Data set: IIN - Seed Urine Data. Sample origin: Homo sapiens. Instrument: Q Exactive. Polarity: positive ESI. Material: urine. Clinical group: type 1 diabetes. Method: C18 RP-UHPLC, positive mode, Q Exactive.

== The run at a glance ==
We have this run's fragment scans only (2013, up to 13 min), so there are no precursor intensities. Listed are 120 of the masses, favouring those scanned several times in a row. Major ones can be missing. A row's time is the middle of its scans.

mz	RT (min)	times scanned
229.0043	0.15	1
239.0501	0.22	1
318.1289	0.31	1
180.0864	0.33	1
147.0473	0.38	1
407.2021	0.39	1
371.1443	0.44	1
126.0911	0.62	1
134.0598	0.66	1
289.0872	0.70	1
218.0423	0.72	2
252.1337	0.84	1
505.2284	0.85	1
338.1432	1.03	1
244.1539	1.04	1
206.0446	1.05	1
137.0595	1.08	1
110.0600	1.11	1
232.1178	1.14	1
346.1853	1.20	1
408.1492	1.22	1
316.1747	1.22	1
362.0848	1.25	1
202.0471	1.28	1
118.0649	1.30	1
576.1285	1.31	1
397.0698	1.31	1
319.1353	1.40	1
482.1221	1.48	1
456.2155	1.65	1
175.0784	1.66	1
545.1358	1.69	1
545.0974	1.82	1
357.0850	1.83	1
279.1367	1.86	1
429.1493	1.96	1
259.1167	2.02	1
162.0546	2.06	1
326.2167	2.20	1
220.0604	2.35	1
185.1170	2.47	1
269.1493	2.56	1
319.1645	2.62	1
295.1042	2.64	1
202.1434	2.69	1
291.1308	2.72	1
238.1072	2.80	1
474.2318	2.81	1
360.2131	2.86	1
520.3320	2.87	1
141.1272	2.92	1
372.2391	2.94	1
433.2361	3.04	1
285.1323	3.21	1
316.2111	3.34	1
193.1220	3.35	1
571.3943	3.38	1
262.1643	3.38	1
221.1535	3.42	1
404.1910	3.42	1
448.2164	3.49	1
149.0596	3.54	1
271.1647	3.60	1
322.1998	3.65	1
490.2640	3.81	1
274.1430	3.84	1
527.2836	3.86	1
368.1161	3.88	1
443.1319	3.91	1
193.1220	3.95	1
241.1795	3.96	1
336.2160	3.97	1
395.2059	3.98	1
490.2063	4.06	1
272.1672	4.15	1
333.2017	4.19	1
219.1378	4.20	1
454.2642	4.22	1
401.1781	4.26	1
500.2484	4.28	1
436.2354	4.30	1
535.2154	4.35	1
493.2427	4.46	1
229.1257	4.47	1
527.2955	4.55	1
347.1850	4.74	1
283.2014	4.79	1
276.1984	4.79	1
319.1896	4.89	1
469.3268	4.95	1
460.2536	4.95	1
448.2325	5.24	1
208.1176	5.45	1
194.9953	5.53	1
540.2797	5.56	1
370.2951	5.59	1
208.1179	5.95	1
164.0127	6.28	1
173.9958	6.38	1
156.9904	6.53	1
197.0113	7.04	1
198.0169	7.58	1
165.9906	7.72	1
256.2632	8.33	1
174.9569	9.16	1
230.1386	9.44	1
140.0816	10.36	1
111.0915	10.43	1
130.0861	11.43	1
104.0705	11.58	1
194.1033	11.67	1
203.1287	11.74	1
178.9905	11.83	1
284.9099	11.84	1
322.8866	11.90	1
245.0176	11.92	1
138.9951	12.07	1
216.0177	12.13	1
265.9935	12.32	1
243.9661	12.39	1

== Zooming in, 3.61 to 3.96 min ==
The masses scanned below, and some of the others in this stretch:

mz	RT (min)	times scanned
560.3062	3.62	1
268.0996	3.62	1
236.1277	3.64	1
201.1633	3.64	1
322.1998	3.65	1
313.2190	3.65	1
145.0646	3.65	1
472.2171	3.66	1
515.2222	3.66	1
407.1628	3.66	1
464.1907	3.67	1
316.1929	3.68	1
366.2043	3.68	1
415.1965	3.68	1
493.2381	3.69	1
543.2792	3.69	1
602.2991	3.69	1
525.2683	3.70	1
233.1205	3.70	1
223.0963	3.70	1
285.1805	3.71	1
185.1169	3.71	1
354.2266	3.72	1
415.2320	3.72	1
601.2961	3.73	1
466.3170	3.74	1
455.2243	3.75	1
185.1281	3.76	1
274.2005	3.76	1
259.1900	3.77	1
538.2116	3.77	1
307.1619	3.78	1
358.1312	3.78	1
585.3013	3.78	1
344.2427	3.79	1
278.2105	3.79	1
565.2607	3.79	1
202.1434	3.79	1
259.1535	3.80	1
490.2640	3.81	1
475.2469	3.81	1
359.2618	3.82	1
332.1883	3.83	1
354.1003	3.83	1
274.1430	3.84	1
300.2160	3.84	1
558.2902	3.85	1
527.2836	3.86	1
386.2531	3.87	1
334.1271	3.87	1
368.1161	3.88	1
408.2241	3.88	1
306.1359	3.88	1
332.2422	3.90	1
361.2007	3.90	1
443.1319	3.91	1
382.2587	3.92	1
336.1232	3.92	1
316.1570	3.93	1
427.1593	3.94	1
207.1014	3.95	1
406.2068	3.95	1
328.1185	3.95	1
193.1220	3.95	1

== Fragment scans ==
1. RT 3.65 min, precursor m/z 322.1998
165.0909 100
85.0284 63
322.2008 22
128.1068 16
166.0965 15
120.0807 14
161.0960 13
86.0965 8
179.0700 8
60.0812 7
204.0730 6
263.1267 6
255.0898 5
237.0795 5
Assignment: Ion C18H28NO4+, likely [M+H]+ of C18H27NO4; structure open.
Peak formulas, by exact mass:
- m/z 322.2008 C18H28NO4+ (precursor)
- m/z 263.1267 C15H19O4+ (loss of C3H9N)
- m/z 179.0700 C10H11O3+
- m/z 165.0909 C10H13O2+
- m/z 161.0960 C11H13O+
- m/z 128.1068 C7H14NO+
- m/z 120.0807 C8H10N+
- m/z 86.0965 C5H12N+
- m/z 85.0284 C4H5O2+
- m/z 60.0812 C3H10N+

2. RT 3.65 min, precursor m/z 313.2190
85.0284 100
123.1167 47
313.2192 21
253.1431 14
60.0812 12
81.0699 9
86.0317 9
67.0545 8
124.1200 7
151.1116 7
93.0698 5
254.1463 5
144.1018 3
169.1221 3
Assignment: Tentative composition C17H30NO4+. The selected precursor is its M+1 isotope peak.

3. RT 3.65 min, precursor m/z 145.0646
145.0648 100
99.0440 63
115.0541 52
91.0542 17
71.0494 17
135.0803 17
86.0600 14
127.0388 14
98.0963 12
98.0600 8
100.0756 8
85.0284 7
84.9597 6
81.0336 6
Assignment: Tentative composition C10H9O+.

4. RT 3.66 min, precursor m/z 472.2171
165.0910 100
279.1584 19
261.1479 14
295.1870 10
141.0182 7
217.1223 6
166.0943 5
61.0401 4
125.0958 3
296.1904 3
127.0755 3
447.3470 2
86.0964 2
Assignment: [M+NH4]+ of C22H30O10; probably alpha-CEHC glucuronide, Cc1c(C)c2c(c(C)c1OC1OC(C(=O)O)C(O)C(O)C1O)CCC(C)(CCC(=O)O)O2 or a near isomer. Class: Organooxygen compounds.
Peak formulas, by exact mass:
- m/z 279.1584 C16H23O4+
- m/z 261.1479 C16H21O3+
- m/z 217.1223 C14H17O2+
- m/z 165.0910 C10H13O2+
- m/z 141.0182 C6H5O4+
Possible structures for C22H30O10 [M+NH4]+ (probability):
- alpha-CEHC glucuronide, Cc1c(C)c2c(c(C)c1OC1OC(C(=O)O)C(O)C(O)C1O)CCC(C)(CCC(=O)O)O2: 36%
- something else: 64%

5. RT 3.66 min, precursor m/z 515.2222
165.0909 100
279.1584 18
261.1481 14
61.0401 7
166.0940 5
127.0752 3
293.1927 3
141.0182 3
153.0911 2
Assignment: Candidate ion formulas, none certain: C23H35N2O11+, score 0.55. If C23H35N2O11+: peaks explained: 279.1584 C16H23O4+, 261.1481 C16H21O3+, 165.0909 C10H13O2+.

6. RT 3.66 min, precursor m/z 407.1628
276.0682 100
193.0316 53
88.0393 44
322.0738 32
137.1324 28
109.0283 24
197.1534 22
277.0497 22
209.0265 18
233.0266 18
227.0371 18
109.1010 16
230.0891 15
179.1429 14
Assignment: Tentative composition C20H27N2O5S+.
Peak formulas, by exact mass:
- m/z 322.0738 C15H16NO5S+ (loss of C5H11N)
- m/z 276.0682 C14H14NO3S+
- m/z 233.0266 C12H9O3S+
- m/z 230.0891 C9H14N2O5+•
- m/z 227.0371 C10H11O4S+
- m/z 209.0265 C10H9O3S+
- m/z 197.1534 C12H21O2+
- m/z 193.0316 C10H9O2S+
- m/z 179.1429 C12H19O+
- m/z 137.1324 C10H17+
- m/z 109.1010 C8H13+
- m/z 109.0283 C6H5O2+
- m/z 88.0393 C3H6NO2+

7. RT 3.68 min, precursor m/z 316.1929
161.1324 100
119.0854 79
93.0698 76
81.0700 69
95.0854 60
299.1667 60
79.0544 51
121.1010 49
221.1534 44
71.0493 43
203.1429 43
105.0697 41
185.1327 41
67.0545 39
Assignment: Tentative composition C16H30NO3S+.
Peak formulas, by exact mass:
- m/z 299.1667 C16H27O3S+ (loss of NH3)
- m/z 221.1534 C14H21O2+
- m/z 203.1429 C14H19O+
- m/z 185.1327 C14H17+
- m/z 161.1324 C12H17+
- m/z 121.1010 C9H13+
- m/z 119.0854 C9H11+
- m/z 105.0697 C8H9+
- m/z 95.0854 C7H11+
- m/z 93.0698 C7H9+
- m/z 81.0700 C6H9+
- m/z 79.0544 C6H7+
- m/z 71.0493 C4H7O+
- m/z 67.0545 C5H7+

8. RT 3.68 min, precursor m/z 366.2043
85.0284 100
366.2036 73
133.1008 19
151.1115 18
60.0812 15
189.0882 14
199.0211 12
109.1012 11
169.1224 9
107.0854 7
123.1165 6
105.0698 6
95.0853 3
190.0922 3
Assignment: By mass alone: 169.1224 C10H17O2+, 151.1115 C10H15O+, 133.1008 C10H13+, 123.1165 C9H15+, 109.1012 C8H13+, 107.0854 C8H11+, 105.0698 C8H9+, 85.0284 C4H5O2+, 60.0812 C3H10N+.

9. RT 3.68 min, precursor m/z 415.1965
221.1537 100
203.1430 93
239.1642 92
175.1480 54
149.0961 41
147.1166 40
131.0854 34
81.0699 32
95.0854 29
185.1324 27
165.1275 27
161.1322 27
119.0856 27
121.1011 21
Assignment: Tentative composition C20H31O9+. This scan alone may not settle the call.
Peak formulas, by exact mass:
- m/z 239.1642 C14H23O3+
- m/z 221.1537 C14H21O2+
- m/z 203.1430 C14H19O+
- m/z 185.1324 C14H17+
- m/z 175.1480 C13H19+
- m/z 165.1275 C11H17O+
- m/z 161.1322 C12H17+
- m/z 149.0961 C10H13O+
- m/z 147.1166 C11H15+
- m/z 131.0854 C10H11+
- m/z 121.1011 C9H13+
- m/z 119.0856 C9H11+
- m/z 95.0854 C7H11+
- m/z 81.0699 C6H9+

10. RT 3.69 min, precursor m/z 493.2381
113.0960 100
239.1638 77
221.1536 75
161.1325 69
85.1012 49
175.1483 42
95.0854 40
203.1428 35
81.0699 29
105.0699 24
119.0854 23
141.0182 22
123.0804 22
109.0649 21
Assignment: Candidate ion formulas, none certain: C21H37N2O11+, score 0.66; C33H33O4+, score 0.09. If C21H37N2O11+: peaks explained: 239.1638 C14H23O3+, 221.1536 C14H21O2+, 203.1428 C14H19O+, 175.1483 C13H19+, 161.1325 C12H17+, 141.0182 C6H5O4+, 123.0804 C8H11O+, 119.0854 C9H11+, 113.0960 C7H13O+, 109.0649 C7H9O+, 105.0699 C8H9+, 95.0854 C7H11+, 85.1012 C6H13+, 81.0699 C6H9+.

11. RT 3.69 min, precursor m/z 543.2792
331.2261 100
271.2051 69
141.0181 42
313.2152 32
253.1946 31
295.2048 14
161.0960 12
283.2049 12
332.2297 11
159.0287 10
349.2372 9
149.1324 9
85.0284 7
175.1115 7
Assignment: Ion C27H43O11+, likely [M+H]+ of C27H42O11; structure open. Class: Steroids and steroid derivatives.
Peak formulas, by exact mass:
- m/z 349.2372 C21H33O4+
- m/z 331.2261 C21H31O3+
- m/z 313.2152 C21H29O2+
- m/z 295.2048 C21H27O+
- m/z 283.2049 C20H27O+
- m/z 271.2051 C19H27O+
- m/z 253.1946 C19H25+
- m/z 175.1115 C12H15O+
- m/z 161.0960 C11H13O+
- m/z 159.0287 C6H7O5+
- m/z 149.1324 C11H17+
- m/z 141.0181 C6H5O4+
- m/z 85.0284 C4H5O2+
Possible structures for C27H42O11 [M+H]+ (probability):
- CC12CCC(OC3OC(C(=O)O)C(O)C(O)C3O)CC1CCC1C2C(=O)CC2(C)C1CCC2(O)C(O)CO: 23%
- Cortolone-3-glucuronide, CC12CC(OC3OC(C(=O)O)C(O)C(O)C3O)CCC1CCC1C2C(=O)CC2(C)C1CCC2(O)C(O)CO: 13%
- CC12CCC(O)CC1CCC1C2C(O)CC2(C)C1CCC2(O)C(=O)COC1OC(C(=O)O)C(O)C(O)C1O: 5%
- something else: 59%

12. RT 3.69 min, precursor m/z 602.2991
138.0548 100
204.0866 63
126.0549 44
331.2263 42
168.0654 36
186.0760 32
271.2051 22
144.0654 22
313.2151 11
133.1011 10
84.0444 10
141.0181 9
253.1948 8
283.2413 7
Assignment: Tentative composition C29H48NO10S+.
Peak formulas, by exact mass:
- m/z 331.2263 C21H31O3+
- m/z 313.2151 C21H29O2+
- m/z 283.2413 C21H31+
- m/z 271.2051 C19H27O+
- m/z 253.1948 C19H25+
- m/z 204.0866 C8H14NO5+
- m/z 186.0760 C8H12NO4+
- m/z 168.0654 C8H10NO3+
- m/z 144.0654 C6H10NO3+
- m/z 141.0181 C6H5O4+
- m/z 138.0548 C7H8NO2+
- m/z 133.1011 C10H13+
- m/z 126.0549 C6H8NO2+
- m/z 84.0444 C4H6NO+

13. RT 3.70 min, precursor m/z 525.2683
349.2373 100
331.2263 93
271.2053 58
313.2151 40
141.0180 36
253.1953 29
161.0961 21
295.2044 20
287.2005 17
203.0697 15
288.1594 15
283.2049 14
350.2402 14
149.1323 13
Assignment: Elutes with scan 11, and the two masses fit one molecule, C27H42O11, as [M+H]+ there and [M+H-H2O]+ here. From this scan alone: Tentatively CC12CC(=O)C3C(CCC4CC(O)CCC43C)C1CCC2C(=O)COC1OC(C(=O)O)C(O)C(O)C1O or a related isomer (C27H40O10, [M+H]+). Class: Steroids and steroid derivatives.
Peak formulas, by exact mass:
- m/z 349.2373 C21H33O4+
- m/z 331.2263 C21H31O3+
- m/z 313.2151 C21H29O2+
- m/z 295.2044 C21H27O+
- m/z 287.2005 C19H27O2+
- m/z 283.2049 C20H27O+
- m/z 271.2053 C19H27O+
- m/z 253.1953 C19H25+
- m/z 203.0697 C12H11O3+
- m/z 161.0961 C11H13O+
- m/z 149.1323 C11H17+
- m/z 141.0180 C6H5O4+
Possible structures for C27H40O10 [M+H]+ (probability):
- CC12CC(=O)C3C(CCC4CC(O)CCC43C)C1CCC2C(=O)COC1OC(C(=O)O)C(O)C(O)C1O: 28%
- something else: 72%

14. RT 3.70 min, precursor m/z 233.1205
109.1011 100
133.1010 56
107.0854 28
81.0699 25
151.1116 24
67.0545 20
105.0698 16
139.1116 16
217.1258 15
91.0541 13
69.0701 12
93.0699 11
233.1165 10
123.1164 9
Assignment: Tentative composition C11H21O3S+. The call may need more than this one scan.
Peak formulas, by exact mass:
- m/z 151.1116 C10H15O+
- m/z 139.1116 C9H15O+ (loss of C2H6O2S)
- m/z 133.1010 C10H13+
- m/z 123.1164 C9H15+
- m/z 109.1011 C8H13+
- m/z 107.0854 C8H11+
- m/z 105.0698 C8H9+
- m/z 93.0699 C7H9+
- m/z 91.0541 C7H7+
- m/z 81.0699 C6H9+
- m/z 69.0701 C5H9+
- m/z 67.0545 C5H7+

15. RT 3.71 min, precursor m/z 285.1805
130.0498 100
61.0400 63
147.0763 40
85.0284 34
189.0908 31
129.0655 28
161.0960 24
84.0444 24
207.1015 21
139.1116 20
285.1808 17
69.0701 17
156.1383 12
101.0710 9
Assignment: A weak lead: FA 9:1 amide of glutamine, C14H24N2O4, [M+H]+.
Peak formulas, by exact mass:
- m/z 285.1808 C14H25N2O4+ (precursor)
- m/z 207.1015 C12H15O3+
- m/z 189.0908 C12H13O2+
- m/z 161.0960 C11H13O+
- m/z 156.1383 C9H18NO+
- m/z 147.0763 C5H11N2O3+
- m/z 139.1116 C9H15O+
- m/z 130.0498 C5H8NO3+
- m/z 129.0655 C5H9N2O2+
- m/z 101.0710 C4H9N2O+
- m/z 85.0284 C4H5O2+
- m/z 84.0444 C4H6NO+
- m/z 69.0701 C5H9+

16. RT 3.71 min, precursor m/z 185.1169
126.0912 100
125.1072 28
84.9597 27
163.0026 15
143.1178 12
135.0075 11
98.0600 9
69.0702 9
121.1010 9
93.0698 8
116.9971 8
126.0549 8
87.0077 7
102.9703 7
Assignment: Tentative composition C10H17O3+. Much of the strong signal is not assigned to this ion.

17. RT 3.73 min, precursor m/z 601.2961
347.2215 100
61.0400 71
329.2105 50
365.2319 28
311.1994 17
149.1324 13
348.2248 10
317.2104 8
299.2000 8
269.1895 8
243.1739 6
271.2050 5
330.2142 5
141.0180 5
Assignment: By mass alone: 149.1324 C11H17+. Candidate ion formulas, none certain: C28H45N2O12+, score 0.45.

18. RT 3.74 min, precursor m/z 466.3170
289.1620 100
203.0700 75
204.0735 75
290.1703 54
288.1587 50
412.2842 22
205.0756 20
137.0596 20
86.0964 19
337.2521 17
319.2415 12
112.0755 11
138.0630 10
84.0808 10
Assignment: Tentative composition C26H44NO6+. This scan alone may not settle the call.

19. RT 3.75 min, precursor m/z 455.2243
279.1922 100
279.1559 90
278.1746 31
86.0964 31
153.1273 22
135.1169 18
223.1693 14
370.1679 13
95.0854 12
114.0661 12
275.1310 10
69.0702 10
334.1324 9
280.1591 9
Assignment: Losses from the precursor: C6H8O6 to 279.1922. By mass alone: 153.1273 C10H17O+, 135.1169 C10H15+, 114.0661 C4H8N3O+, 95.0854 C7H11+, 86.0964 C5H12N+, 69.0702 C5H9+. Candidate ion formulas, none certain: C19H31N6O7+, score 0.24.

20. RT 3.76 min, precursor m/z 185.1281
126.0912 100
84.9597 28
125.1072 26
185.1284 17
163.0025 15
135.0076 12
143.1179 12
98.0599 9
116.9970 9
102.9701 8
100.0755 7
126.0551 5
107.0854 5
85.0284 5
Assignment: Ion C9H17N2O2+, likely [M+H]+ of C9H16N2O2; structure open.
Peak formulas, by exact mass:
- m/z 185.1284 C9H17N2O2+ (precursor)
- m/z 143.1179 C7H15N2O+ (loss of C2H2O)
- m/z 126.0912 C7H12NO+ (loss of C2H5NO)
- m/z 126.0551 C6H8NO2+ (loss of C3H9N)
- m/z 125.1072 C7H13N2+ (loss of C2H4O2)
- m/z 107.0854 C8H11+ (loss of CH6N2O2)
- m/z 100.0755 C5H10NO+ (loss of C4H7NO)
- m/z 98.0599 C5H8NO+ (loss of C4H9NO)
- m/z 85.0284 C4H5O2+
Possible structures for C9H16N2O2 [M+H]+ (probability):
- N-[3-(2-oxopyrrolidin-1-yl)propyl]acetamide, CC(=O)NCCCN1CCCC1=O: 46%
- something else: 54%

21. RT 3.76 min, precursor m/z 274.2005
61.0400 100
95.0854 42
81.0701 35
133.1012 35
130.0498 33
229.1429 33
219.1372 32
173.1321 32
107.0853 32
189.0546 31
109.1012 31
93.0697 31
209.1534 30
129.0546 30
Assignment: Losses from the precursor: C2H7N to 229.1429. By mass alone: 130.0498 C5H8NO3+, 129.0546 C6H9O3+, 109.1012 C8H13+, 95.0854 C7H11+, 81.0701 C6H9+.

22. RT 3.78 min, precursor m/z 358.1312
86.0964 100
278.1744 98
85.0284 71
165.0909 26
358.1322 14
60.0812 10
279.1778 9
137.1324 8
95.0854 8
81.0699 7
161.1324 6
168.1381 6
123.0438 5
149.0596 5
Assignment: Tentatively Desmethyltetrahydropiperine sulfate, O=C(CCCCc1ccc(O)c(OS(=O)(=O)O)c1)N1CCCCC1 or a related isomer (C16H23NO6S, [M+H]+).
Peak formulas, by exact mass:
- m/z 358.1322 C16H24NO6S+ (precursor)
- m/z 278.1744 C16H24NO3+ (loss of SO3)
- m/z 168.1381 C10H18NO+
- m/z 165.0909 C10H13O2+
- m/z 161.1324 C12H17+
- m/z 149.0596 C9H9O2+
- m/z 137.1324 C10H17+
- m/z 123.0438 C7H7O2+
- m/z 95.0854 C7H11+
- m/z 86.0964 C5H12N+
- m/z 85.0284 C4H5O2+
- m/z 81.0699 C6H9+
- m/z 60.0812 C3H10N+
Possible structures for C16H23NO6S [M+H]+ (probability):
- Desmethyltetrahydropiperine sulfate, O=C(CCCCc1ccc(O)c(OS(=O)(=O)O)c1)N1CCCCC1: 42%
- O=C(CCCCc1ccc(OS(=O)(=O)O)c(O)c1)N1CCCCC1 (in silico): 4%
- something else: 54%

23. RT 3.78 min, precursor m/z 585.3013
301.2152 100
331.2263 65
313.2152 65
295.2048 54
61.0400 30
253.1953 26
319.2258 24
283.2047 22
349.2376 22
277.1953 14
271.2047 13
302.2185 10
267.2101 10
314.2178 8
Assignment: Not annotated.

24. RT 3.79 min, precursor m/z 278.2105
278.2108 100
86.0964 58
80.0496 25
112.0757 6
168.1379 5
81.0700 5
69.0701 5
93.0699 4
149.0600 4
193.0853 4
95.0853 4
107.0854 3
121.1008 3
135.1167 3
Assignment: Tentative composition C17H28NO2+.
Peak formulas, by exact mass:
- m/z 278.2108 C17H28NO2+ (precursor)
- m/z 168.1379 C10H18NO+
- m/z 149.0600 C9H9O2+
- m/z 135.1167 C10H15+
- m/z 121.1008 C9H13+
- m/z 112.0757 C6H10NO+
- m/z 107.0854 C8H11+
- m/z 95.0853 C7H11+
- m/z 93.0699 C7H9+
- m/z 86.0964 C5H12N+
- m/z 81.0700 C6H9+
- m/z 80.0496 C5H6N+
- m/z 69.0701 C5H9+

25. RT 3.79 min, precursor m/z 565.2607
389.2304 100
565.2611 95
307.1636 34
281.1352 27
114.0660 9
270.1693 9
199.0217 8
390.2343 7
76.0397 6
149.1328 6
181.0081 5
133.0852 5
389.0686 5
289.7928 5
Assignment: Tentative composition C27H42NaO11+.
Peak formulas, by exact mass:
- m/z 565.2611 C27H42NaO11+ (precursor)
- m/z 389.2304 C21H34NaO5+
- m/z 281.1352 C13H22NaO5+
- m/z 199.0217 C6H8NaO6+
- m/z 149.1328 C11H17+
- m/z 133.0852 C6H13O3+
Possible structures for C27H42O11 [M+Na]+ (probability):
- CC12CCC(O)CC1CCC1C2C(O)CC2(C)C1CCC2(O)C(=O)COC1OC(C(=O)O)C(O)C(O)C1O: 12%
- something else: 88%

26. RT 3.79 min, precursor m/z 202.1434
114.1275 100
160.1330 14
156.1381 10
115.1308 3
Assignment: Likely N-Acetylaminooctanoic acid, CCCCCCC(NC(C)=O)C(=O)O (C10H19NO3, [M+H]+). Class: Carboxylic acids and derivatives.
Peak formulas, by exact mass:
- m/z 160.1330 C8H18NO2+ (loss of C2H2O)
- m/z 156.1381 C9H18NO+ (loss of CH2O2)
- m/z 114.1275 C7H16N+ (loss of C3H4O3)
Possible structures for C10H19NO3 [M+H]+ (probability):
- N-Acetylaminooctanoic acid, CCCCCCC(NC(C)=O)C(=O)O: 73%
- something else: 27%

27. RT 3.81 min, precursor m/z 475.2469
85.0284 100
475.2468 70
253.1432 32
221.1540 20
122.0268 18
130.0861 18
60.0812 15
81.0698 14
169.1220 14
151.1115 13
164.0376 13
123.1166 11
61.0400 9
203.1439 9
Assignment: Tentative composition C22H39N2O7S+. This scan alone may not settle the call.
Peak formulas, by exact mass:
- m/z 475.2468 C22H39N2O7S+ (precursor)
- m/z 253.1432 C14H21O4+
- m/z 221.1540 C14H21O2+
- m/z 203.1439 C14H19O+
- m/z 169.1220 C10H17O2+
- m/z 164.0376 C5H10NO3S+
- m/z 151.1115 C10H15O+
- m/z 130.0861 C6H12NO2+
- m/z 123.1166 C9H15+
- m/z 122.0268 C3H8NO2S+
- m/z 85.0284 C4H5O2+
- m/z 81.0698 C6H9+
- m/z 60.0812 C3H10N+

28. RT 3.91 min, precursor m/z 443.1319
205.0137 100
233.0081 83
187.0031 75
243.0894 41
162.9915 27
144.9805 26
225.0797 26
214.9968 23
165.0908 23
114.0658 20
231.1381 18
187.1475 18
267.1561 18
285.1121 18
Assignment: By mass alone: 114.0658 C4H8N3O+.

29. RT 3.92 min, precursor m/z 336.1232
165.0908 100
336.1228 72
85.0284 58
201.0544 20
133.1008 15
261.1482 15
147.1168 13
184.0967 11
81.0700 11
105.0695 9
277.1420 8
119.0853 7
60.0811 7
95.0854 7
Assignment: By mass alone: 133.1008 C10H13+, 119.0853 C9H11+, 105.0695 C8H9+, 95.0854 C7H11+, 85.0284 C4H5O2+, 81.0700 C6H9+, 60.0811 C3H10N+. Candidate ion formulas, none certain: C20H18NO4+, score 0.36; C15H23NNaO4S+, score 0.09.

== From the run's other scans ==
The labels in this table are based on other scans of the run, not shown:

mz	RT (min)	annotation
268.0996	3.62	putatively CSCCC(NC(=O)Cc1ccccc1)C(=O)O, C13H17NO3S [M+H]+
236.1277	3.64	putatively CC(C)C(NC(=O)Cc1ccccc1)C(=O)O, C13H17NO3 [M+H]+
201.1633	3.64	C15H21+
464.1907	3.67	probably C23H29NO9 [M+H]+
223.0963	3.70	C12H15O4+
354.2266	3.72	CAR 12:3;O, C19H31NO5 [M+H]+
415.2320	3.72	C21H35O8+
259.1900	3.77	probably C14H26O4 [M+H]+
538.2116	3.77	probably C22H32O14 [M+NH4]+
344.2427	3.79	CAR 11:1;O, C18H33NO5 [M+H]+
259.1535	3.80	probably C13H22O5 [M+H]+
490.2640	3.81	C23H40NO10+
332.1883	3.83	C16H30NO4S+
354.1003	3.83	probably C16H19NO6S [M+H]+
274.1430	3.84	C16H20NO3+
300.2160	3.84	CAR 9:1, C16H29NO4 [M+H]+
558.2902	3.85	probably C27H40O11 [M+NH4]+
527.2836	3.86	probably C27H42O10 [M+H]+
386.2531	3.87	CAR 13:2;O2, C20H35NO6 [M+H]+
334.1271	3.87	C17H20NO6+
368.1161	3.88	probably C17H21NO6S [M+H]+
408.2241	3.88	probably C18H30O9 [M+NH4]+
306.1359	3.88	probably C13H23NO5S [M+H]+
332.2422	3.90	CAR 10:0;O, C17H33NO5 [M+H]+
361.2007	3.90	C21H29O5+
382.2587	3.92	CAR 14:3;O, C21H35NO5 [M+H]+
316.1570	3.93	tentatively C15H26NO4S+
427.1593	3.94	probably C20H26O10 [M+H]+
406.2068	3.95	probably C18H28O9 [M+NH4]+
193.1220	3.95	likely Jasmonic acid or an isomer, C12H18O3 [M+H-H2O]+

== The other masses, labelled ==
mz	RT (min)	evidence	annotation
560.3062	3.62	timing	probably [M+NH4]+ of the molecule that gives 543.2792 (C27H42O11)
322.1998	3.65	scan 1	probably C18H27NO4 [M+H]+
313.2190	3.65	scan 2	perhaps an isotope peak of C17H30NO4+
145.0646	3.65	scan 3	tentatively C10H9O+
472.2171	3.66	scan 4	likely alpha-CEHC glucuronide or an isomer, C22H30O10 [M+NH4]+
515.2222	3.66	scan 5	unknown
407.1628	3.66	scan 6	tentatively C20H27N2O5S+
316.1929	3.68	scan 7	tentatively C16H30NO3S+
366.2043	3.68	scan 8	unknown
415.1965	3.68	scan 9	tentatively C20H31O9+
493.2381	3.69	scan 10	unknown
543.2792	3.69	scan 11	probably C27H42O11 [M+H]+
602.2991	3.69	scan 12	tentatively C29H48NO10S+
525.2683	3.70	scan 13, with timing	tentatively CC12CC(=O)C3C(CCC4CC(O)CCC43C)C1CCC2C(=O)COC1OC(C(=O)O)C(O)C(O)C1O or an isomer, C27H40O10 [M+H]+, though it may just be [M+H-H2O]+ of the molecule that gives 543.2792 (C27H42O11)
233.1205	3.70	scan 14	tentatively C11H21O3S+
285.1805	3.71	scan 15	tentatively FA 9:1 amide of glutamine, C14H24N2O4 [M+H]+
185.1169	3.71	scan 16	tentatively C10H17O3+ (the spectrum may be mixed)
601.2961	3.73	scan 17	unknown
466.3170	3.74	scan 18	tentatively C26H44NO6+
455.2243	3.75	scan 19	unknown
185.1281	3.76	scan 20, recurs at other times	probably C9H16N2O2 [M+H]+ (perhaps background, or a peak's tail)
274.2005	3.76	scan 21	unknown
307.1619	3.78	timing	probably [M+Na]+ of the molecule that gives 285.1805 (tentatively FA 9:1 amide of glutamine)
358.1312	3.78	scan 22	tentatively Desmethyltetrahydropiperine sulfate or an isomer, C16H23NO6S [M+H]+
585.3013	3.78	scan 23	unknown
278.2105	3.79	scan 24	tentatively C17H28NO2+
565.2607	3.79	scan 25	tentatively C27H42NaO11+
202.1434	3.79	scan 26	likely N-Acetylaminooctanoic acid, C10H19NO3 [M+H]+
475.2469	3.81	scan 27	tentatively C22H39N2O7S+
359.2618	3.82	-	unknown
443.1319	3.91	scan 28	unknown
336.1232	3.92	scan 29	unknown
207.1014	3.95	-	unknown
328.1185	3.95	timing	probably [M+Na]+ of the molecule that gives 306.1359 (C13H23NO5S)

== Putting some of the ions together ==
- At 3.69 min, 2 masses probably come from one molecule, C27H42O11: 543.2792 [M+H]+ and 560.3062 [M+NH4]+.
- At 3.71 min, 2 masses probably come from one molecule, tentatively FA 9:1 amide of glutamine (C14H24N2O4): 285.1805 [M+H]+ and 307.1619 [M+Na]+.
- At 3.88 min, 2 masses probably come from one molecule, C13H23NO5S: 306.1359 [M+H]+ and 328.1185 [M+Na]+.